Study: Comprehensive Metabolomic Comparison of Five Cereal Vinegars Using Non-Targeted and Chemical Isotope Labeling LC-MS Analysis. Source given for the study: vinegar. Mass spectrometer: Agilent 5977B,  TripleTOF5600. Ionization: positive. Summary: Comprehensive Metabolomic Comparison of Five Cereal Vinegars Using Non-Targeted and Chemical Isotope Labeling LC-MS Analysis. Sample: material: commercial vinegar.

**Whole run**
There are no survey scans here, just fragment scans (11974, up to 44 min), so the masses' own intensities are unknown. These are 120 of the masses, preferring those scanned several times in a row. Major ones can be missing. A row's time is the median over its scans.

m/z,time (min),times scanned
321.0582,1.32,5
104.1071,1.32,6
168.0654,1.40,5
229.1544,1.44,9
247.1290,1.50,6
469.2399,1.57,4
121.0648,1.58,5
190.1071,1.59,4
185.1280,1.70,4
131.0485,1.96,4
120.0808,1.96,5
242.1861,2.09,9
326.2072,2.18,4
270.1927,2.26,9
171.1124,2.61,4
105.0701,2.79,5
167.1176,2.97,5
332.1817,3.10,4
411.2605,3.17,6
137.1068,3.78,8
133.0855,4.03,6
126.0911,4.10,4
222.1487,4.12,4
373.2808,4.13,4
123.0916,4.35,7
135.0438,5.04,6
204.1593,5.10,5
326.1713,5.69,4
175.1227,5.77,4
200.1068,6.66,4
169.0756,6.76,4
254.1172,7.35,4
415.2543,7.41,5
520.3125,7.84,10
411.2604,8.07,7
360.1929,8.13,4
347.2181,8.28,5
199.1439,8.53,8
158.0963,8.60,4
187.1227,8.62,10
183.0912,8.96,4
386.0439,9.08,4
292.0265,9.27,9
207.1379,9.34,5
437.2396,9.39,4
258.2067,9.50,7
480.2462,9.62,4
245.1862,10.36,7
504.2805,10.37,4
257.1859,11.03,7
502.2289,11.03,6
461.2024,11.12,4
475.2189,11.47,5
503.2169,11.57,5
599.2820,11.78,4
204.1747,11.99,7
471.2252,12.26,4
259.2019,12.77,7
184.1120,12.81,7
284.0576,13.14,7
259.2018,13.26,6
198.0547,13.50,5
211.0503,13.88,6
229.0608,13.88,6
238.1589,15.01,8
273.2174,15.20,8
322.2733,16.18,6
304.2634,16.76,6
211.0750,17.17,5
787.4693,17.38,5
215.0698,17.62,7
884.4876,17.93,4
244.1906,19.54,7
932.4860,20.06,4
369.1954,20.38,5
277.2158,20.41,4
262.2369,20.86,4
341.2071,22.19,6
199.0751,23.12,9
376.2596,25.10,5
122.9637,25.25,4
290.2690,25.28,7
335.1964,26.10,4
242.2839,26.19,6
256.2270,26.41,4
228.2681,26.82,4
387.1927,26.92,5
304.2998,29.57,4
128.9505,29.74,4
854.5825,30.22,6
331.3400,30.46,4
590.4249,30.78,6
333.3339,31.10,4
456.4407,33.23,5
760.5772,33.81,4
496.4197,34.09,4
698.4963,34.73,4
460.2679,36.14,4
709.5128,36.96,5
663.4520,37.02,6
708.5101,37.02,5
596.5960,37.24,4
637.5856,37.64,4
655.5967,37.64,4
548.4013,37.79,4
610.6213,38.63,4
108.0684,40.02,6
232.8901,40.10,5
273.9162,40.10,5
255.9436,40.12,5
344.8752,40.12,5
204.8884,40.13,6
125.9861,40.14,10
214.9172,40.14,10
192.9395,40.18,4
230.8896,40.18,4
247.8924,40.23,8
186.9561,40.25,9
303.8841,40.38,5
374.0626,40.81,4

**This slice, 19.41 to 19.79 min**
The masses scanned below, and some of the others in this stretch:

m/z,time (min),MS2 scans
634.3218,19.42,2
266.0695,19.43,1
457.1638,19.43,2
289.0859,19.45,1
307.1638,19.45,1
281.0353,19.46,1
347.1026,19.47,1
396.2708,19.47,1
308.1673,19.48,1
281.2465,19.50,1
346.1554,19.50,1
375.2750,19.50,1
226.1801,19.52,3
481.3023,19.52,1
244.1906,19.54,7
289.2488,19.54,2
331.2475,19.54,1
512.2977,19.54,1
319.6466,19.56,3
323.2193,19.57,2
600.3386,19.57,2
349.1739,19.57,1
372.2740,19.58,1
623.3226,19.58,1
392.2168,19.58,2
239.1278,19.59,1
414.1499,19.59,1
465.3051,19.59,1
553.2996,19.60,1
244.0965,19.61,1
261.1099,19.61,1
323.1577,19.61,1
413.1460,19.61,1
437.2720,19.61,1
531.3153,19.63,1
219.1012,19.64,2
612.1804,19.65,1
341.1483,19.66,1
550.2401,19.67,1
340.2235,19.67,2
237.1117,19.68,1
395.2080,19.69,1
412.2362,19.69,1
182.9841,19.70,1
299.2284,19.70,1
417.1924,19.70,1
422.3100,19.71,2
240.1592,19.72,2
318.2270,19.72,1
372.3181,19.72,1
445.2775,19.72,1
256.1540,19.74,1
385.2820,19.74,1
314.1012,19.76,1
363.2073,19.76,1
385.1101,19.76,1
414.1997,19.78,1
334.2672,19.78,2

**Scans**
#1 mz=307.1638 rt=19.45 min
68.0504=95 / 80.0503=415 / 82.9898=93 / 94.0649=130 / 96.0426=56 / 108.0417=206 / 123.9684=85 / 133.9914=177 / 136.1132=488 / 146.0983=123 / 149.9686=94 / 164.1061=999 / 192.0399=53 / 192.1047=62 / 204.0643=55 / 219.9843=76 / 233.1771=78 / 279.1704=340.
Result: Precursor loses CO to 279.1704. By mass alone: 136.1132 C9H14N+, 94.0649 C6H8N+, 80.0503 C5H6N+, 68.0504 C4H6N+. No confident formula. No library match.

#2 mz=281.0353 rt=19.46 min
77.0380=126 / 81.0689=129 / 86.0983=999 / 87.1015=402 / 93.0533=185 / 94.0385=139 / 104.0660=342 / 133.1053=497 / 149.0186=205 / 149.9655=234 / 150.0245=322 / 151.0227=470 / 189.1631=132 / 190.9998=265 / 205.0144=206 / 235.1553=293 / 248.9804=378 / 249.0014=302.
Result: No confident formula. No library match.

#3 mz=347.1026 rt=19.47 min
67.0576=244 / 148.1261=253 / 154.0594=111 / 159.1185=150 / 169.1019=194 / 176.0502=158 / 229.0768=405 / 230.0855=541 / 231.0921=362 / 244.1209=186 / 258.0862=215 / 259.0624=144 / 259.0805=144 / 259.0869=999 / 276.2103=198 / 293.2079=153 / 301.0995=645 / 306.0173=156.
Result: Tentative composition C20H15N2O4+.
Peak assignments: 229.0768 = C16H9N2+; 230.0855 = C16H10N2+•; 231.0921 = C16H11N2+; 259.0624 = C17H9NO2+•; 259.0869 = C17H11N2O+ (loss of C3H4O3); 301.0995 = C19H13N2O2+ (loss of CH2O2)

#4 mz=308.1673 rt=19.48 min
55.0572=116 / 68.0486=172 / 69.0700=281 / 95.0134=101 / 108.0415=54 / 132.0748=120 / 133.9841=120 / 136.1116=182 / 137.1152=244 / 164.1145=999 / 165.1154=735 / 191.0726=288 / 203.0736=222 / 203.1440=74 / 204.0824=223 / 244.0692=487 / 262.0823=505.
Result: By mass alone: 95.0134 C5H3O2+, 69.0700 C5H9+. No confident formula. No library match.

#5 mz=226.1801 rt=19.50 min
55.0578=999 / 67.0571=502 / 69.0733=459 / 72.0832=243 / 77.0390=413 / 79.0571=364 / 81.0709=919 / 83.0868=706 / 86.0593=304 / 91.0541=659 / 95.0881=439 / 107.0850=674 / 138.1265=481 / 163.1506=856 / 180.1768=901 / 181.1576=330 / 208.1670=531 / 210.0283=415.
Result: Composition C13H24NO2+; not identified further.

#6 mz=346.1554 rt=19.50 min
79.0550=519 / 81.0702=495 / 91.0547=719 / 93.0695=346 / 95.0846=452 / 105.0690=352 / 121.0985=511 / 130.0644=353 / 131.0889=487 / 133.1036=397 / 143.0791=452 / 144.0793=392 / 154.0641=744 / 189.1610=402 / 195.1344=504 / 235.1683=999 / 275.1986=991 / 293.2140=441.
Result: By mass alone: 93.0695 C7H9+, 91.0547 C7H7+, 81.0702 C6H9+, 79.0550 C6H7+. Commonly read as 91.0547 (benzyl or tropylium), though other structures fit. No confident formula. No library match.

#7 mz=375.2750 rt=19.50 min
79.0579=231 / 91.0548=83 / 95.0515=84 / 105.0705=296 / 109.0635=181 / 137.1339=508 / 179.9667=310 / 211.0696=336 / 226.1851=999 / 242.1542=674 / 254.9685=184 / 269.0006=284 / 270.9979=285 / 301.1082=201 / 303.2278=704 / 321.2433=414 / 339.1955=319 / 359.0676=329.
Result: Precursor loses 3 H2O to 321.2433. By mass alone: 105.0705 C8H9+, 91.0548 C7H7+. No confident formula. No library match.

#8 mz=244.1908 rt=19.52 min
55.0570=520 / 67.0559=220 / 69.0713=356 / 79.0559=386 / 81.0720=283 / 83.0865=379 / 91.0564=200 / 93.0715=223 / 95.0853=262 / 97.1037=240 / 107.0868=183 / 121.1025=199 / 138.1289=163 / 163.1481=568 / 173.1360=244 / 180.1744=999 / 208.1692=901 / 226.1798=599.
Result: Ion C13H26NO3+, likely [M+H]+ of C13H25NO3; structure open. Likely class: Fatty Acyls.
Possible structures for C13H25NO3 [M+H]+ (probability): 13-amino-13-oxotridecanoic acid, NC(=O)CCCCCCCCCCCC(=O)O (in silico): 0.21; other: 0.79
Peak assignments: 83.0865 = C6H11+; 95.0853 = C7H11+; 107.0868 = C8H11+; 138.1289 = C9H16N+; 163.1481 = C12H19+; 180.1744 = C12H22N+ (loss of CH2O2 + H2O); 208.1692 = C13H22NO+ (loss of 2 H2O); 226.1798 = C13H24NO2+ (loss of H2O)

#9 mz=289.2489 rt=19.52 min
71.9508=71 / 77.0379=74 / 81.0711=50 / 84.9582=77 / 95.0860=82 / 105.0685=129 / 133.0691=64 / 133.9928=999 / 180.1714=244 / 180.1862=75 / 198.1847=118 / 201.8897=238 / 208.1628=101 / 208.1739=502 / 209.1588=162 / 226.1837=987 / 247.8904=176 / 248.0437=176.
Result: By mass alone: 95.0860 C7H11+, 81.0711 C6H9+. No confident formula. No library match.

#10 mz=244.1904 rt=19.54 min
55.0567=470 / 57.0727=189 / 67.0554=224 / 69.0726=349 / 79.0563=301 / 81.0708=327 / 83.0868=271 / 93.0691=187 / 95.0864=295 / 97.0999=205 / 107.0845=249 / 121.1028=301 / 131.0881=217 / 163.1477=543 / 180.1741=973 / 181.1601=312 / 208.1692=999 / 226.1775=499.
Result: Composition C13H26NO3+; not identified further. A better scan would help confirm this.
Possible structures for C13H22O3 [M+NH4]+ (probability): 2-(7-hydroxy-6-methyloctyl)-2H-furan-5-one, CC(O)C(C)CCCCCC1C=CC(=O)O1: 0.12; other: 0.88
Peak assignments: 67.0554 = C5H7+; 81.0708 = C6H9+; 93.0691 = C7H9+; 95.0864 = C7H11+; 163.1477 = C12H19+; 180.1741 = C12H22N+ (loss of CH2O2 + H2O); 181.1601 = C12H21O+ (loss of CH5NO2); 208.1692 = C13H22NO+ (loss of 2 H2O)

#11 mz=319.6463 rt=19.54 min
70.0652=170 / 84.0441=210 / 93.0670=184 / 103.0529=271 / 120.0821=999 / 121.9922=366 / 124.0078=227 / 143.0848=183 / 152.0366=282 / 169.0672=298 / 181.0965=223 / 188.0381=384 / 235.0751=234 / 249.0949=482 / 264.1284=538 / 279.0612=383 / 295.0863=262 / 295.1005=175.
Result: By mass alone: 84.0441 C4H6NO+, 70.0652 C4H8N+. Commonly read as 84.0441 (glutamate or glutamine fragment), 70.0652 (proline immonium), though other structures fit. No confident formula. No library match.

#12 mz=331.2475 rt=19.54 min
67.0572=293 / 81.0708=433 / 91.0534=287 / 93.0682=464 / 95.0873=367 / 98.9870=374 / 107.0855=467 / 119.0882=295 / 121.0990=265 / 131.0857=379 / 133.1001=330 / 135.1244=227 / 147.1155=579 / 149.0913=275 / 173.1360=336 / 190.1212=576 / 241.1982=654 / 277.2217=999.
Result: Ion C18H35O5+, likely [M+H]+ of C18H34O5; structure open. Much of the strong signal is not assigned to this ion.

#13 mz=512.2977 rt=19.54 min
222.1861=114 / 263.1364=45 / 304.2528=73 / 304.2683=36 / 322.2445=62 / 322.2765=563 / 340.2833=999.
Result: Tentative formulas, best first: C23H47NO9P+ 0.40. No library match.

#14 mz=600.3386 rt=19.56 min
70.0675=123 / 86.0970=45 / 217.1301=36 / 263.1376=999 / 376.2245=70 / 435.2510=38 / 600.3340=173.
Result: Ion C31H46N5O7+, likely [M+H]+ of C31H45N5O7; structure open.
Peak assignments: 86.0970 = C5H12N+; 376.2245 = C20H30N3O4+; 600.3340 = C31H46N5O7+ precursor

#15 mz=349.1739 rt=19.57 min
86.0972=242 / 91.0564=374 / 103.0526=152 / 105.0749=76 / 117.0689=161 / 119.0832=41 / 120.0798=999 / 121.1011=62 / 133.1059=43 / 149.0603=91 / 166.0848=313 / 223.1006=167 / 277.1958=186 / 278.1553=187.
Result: Tentative composition C18H25N2O5+.

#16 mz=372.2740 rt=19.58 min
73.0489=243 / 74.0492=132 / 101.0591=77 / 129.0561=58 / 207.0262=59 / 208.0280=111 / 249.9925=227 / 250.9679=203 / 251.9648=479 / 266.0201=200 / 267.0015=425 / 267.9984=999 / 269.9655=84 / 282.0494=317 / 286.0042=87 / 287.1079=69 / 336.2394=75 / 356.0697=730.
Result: Tentative composition C20H38NO5+. Another ion of the same compound would help confirm this. Much of the strong signal is not assigned to this ion.

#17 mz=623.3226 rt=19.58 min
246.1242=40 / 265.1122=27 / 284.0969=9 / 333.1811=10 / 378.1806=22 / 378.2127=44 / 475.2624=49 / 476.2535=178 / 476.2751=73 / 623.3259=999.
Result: Ion C28H48N4NaO10+, likely [2M+Na]+ of C14H24N2O5; structure open. Another ion of the same compound would help confirm this.
Peak assignments: 265.1122 = C6H18N4NaO6+; 284.0969 = C9H18NO9+; 378.1806 = C19H26N2O6+•; 623.3259 = C28H48N4NaO10+ precursor

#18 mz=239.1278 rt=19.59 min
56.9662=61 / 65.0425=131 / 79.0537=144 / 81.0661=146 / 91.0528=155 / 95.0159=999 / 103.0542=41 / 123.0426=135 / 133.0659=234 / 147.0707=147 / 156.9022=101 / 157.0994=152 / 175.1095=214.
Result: Tentative composition C13H19O4+. The call may need more than this one scan. Much of the strong signal is not assigned to this ion.

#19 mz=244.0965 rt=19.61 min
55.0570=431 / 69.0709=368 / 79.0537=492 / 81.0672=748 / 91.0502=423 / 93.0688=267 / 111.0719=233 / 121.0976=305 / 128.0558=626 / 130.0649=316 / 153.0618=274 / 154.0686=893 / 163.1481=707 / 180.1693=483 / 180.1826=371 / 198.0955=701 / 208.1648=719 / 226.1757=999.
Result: Tentative composition C14H14NO3+. The call may need more than this one scan. Much of the strong signal is not assigned to this ion.

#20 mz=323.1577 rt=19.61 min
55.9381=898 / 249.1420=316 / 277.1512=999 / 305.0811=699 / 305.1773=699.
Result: Composition C14H24N2NaO5+; not identified further. Another ion of the same compound would help confirm this.

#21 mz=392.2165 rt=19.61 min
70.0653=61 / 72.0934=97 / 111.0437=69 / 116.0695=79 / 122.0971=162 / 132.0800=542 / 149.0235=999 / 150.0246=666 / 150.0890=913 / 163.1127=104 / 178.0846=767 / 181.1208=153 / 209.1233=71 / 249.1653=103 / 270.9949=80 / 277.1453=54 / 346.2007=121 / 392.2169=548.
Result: By mass alone: 163.1127 C11H15O+, 122.0971 C8H12N+, 70.0653 C4H8N+. No confident formula. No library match.

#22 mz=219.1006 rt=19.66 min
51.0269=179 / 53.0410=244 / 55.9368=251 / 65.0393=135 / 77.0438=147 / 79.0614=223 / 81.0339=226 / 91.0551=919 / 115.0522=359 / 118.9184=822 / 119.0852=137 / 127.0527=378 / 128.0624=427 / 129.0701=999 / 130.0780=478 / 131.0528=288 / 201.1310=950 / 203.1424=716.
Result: Tentative composition C13H15O3+.

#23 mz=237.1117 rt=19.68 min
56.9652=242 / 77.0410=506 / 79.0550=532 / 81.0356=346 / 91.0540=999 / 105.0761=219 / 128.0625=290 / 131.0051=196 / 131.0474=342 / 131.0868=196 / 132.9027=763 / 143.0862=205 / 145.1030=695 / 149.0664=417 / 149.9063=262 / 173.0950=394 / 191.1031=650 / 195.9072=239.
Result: Ion C13H17O4+, likely [M+H]+ of C13H16O4; structure open. Much of the strong signal is not assigned to this ion.

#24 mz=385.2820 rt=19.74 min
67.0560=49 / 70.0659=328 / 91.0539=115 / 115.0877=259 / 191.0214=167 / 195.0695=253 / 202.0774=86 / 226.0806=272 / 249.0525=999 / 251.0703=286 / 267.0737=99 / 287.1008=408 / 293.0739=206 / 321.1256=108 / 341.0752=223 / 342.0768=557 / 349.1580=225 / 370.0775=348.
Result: By mass alone: 115.0877 C5H11N2O+, 91.0539 C7H7+, 70.0659 C4H8N+. Commonly read as 70.0659 (proline immonium), though other structures fit. No confident formula. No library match.

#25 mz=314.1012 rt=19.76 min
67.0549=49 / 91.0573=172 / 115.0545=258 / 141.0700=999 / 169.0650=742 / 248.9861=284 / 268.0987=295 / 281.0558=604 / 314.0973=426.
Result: By mass alone: 141.0700 C11H9+, 115.0545 C9H7+. No confident formula. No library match.

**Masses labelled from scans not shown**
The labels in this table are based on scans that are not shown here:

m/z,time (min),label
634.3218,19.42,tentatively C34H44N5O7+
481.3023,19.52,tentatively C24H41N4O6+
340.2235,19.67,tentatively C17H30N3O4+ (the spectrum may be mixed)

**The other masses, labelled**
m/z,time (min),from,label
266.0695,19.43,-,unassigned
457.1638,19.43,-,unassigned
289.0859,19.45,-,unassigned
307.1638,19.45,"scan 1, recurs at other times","unassigned (perhaps background, or a peak's tail)"
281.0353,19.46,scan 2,unassigned
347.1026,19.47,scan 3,tentatively C20H15N2O4+
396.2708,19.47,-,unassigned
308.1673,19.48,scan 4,unassigned
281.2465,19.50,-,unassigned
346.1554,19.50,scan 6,unassigned
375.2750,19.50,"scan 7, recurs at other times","unassigned (perhaps background, or a peak's tail)"
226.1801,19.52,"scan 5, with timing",probably [M+H-H2O]+ of the molecule that gives 244.1906 (C13H25NO3)
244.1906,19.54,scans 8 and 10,probably C13H25NO3 [M+H]+
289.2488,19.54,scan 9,unassigned
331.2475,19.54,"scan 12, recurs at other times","probably C18H34O5 [M+H]+ (the spectrum may be mixed) (perhaps background, or a peak's tail)"
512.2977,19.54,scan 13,unassigned
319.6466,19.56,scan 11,unassigned
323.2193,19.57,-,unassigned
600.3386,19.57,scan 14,probably C31H45N5O7 [M+H]+
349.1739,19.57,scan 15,tentatively C18H25N2O5+
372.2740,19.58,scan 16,tentatively C20H38NO5+ (the spectrum may be mixed)
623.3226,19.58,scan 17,probably C14H24N2O5 [2M+Na]+
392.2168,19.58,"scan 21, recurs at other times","unassigned (perhaps background, or a peak's tail)"
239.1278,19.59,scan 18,tentatively C13H19O4+ (the spectrum may be mixed)
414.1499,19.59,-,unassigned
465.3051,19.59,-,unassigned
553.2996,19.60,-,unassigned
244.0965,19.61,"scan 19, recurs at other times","tentatively C14H14NO3+ (the spectrum may be mixed) (perhaps background, or a peak's tail)"
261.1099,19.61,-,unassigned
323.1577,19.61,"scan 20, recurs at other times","probably C14H24N2NaO5+ (perhaps background, or a peak's tail)"
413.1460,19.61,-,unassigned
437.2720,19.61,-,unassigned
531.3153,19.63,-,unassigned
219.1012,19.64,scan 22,tentatively C13H15O3+
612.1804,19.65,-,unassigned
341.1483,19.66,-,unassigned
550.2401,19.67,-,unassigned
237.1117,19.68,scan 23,probably C13H16O4 [M+H]+ (the spectrum may be mixed)
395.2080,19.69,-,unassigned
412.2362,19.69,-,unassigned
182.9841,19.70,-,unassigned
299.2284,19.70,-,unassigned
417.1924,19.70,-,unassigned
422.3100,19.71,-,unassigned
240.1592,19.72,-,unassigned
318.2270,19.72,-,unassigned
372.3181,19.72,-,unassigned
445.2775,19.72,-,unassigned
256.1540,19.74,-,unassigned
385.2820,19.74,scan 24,unassigned
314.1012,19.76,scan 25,unassigned
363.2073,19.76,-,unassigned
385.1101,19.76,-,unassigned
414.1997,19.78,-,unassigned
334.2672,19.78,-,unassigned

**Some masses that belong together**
- At 19.54 min, 2 masses probably come from one molecule, C13H25NO3: 244.1906 [M+H]+ and 226.1801 [M+H-H2O]+.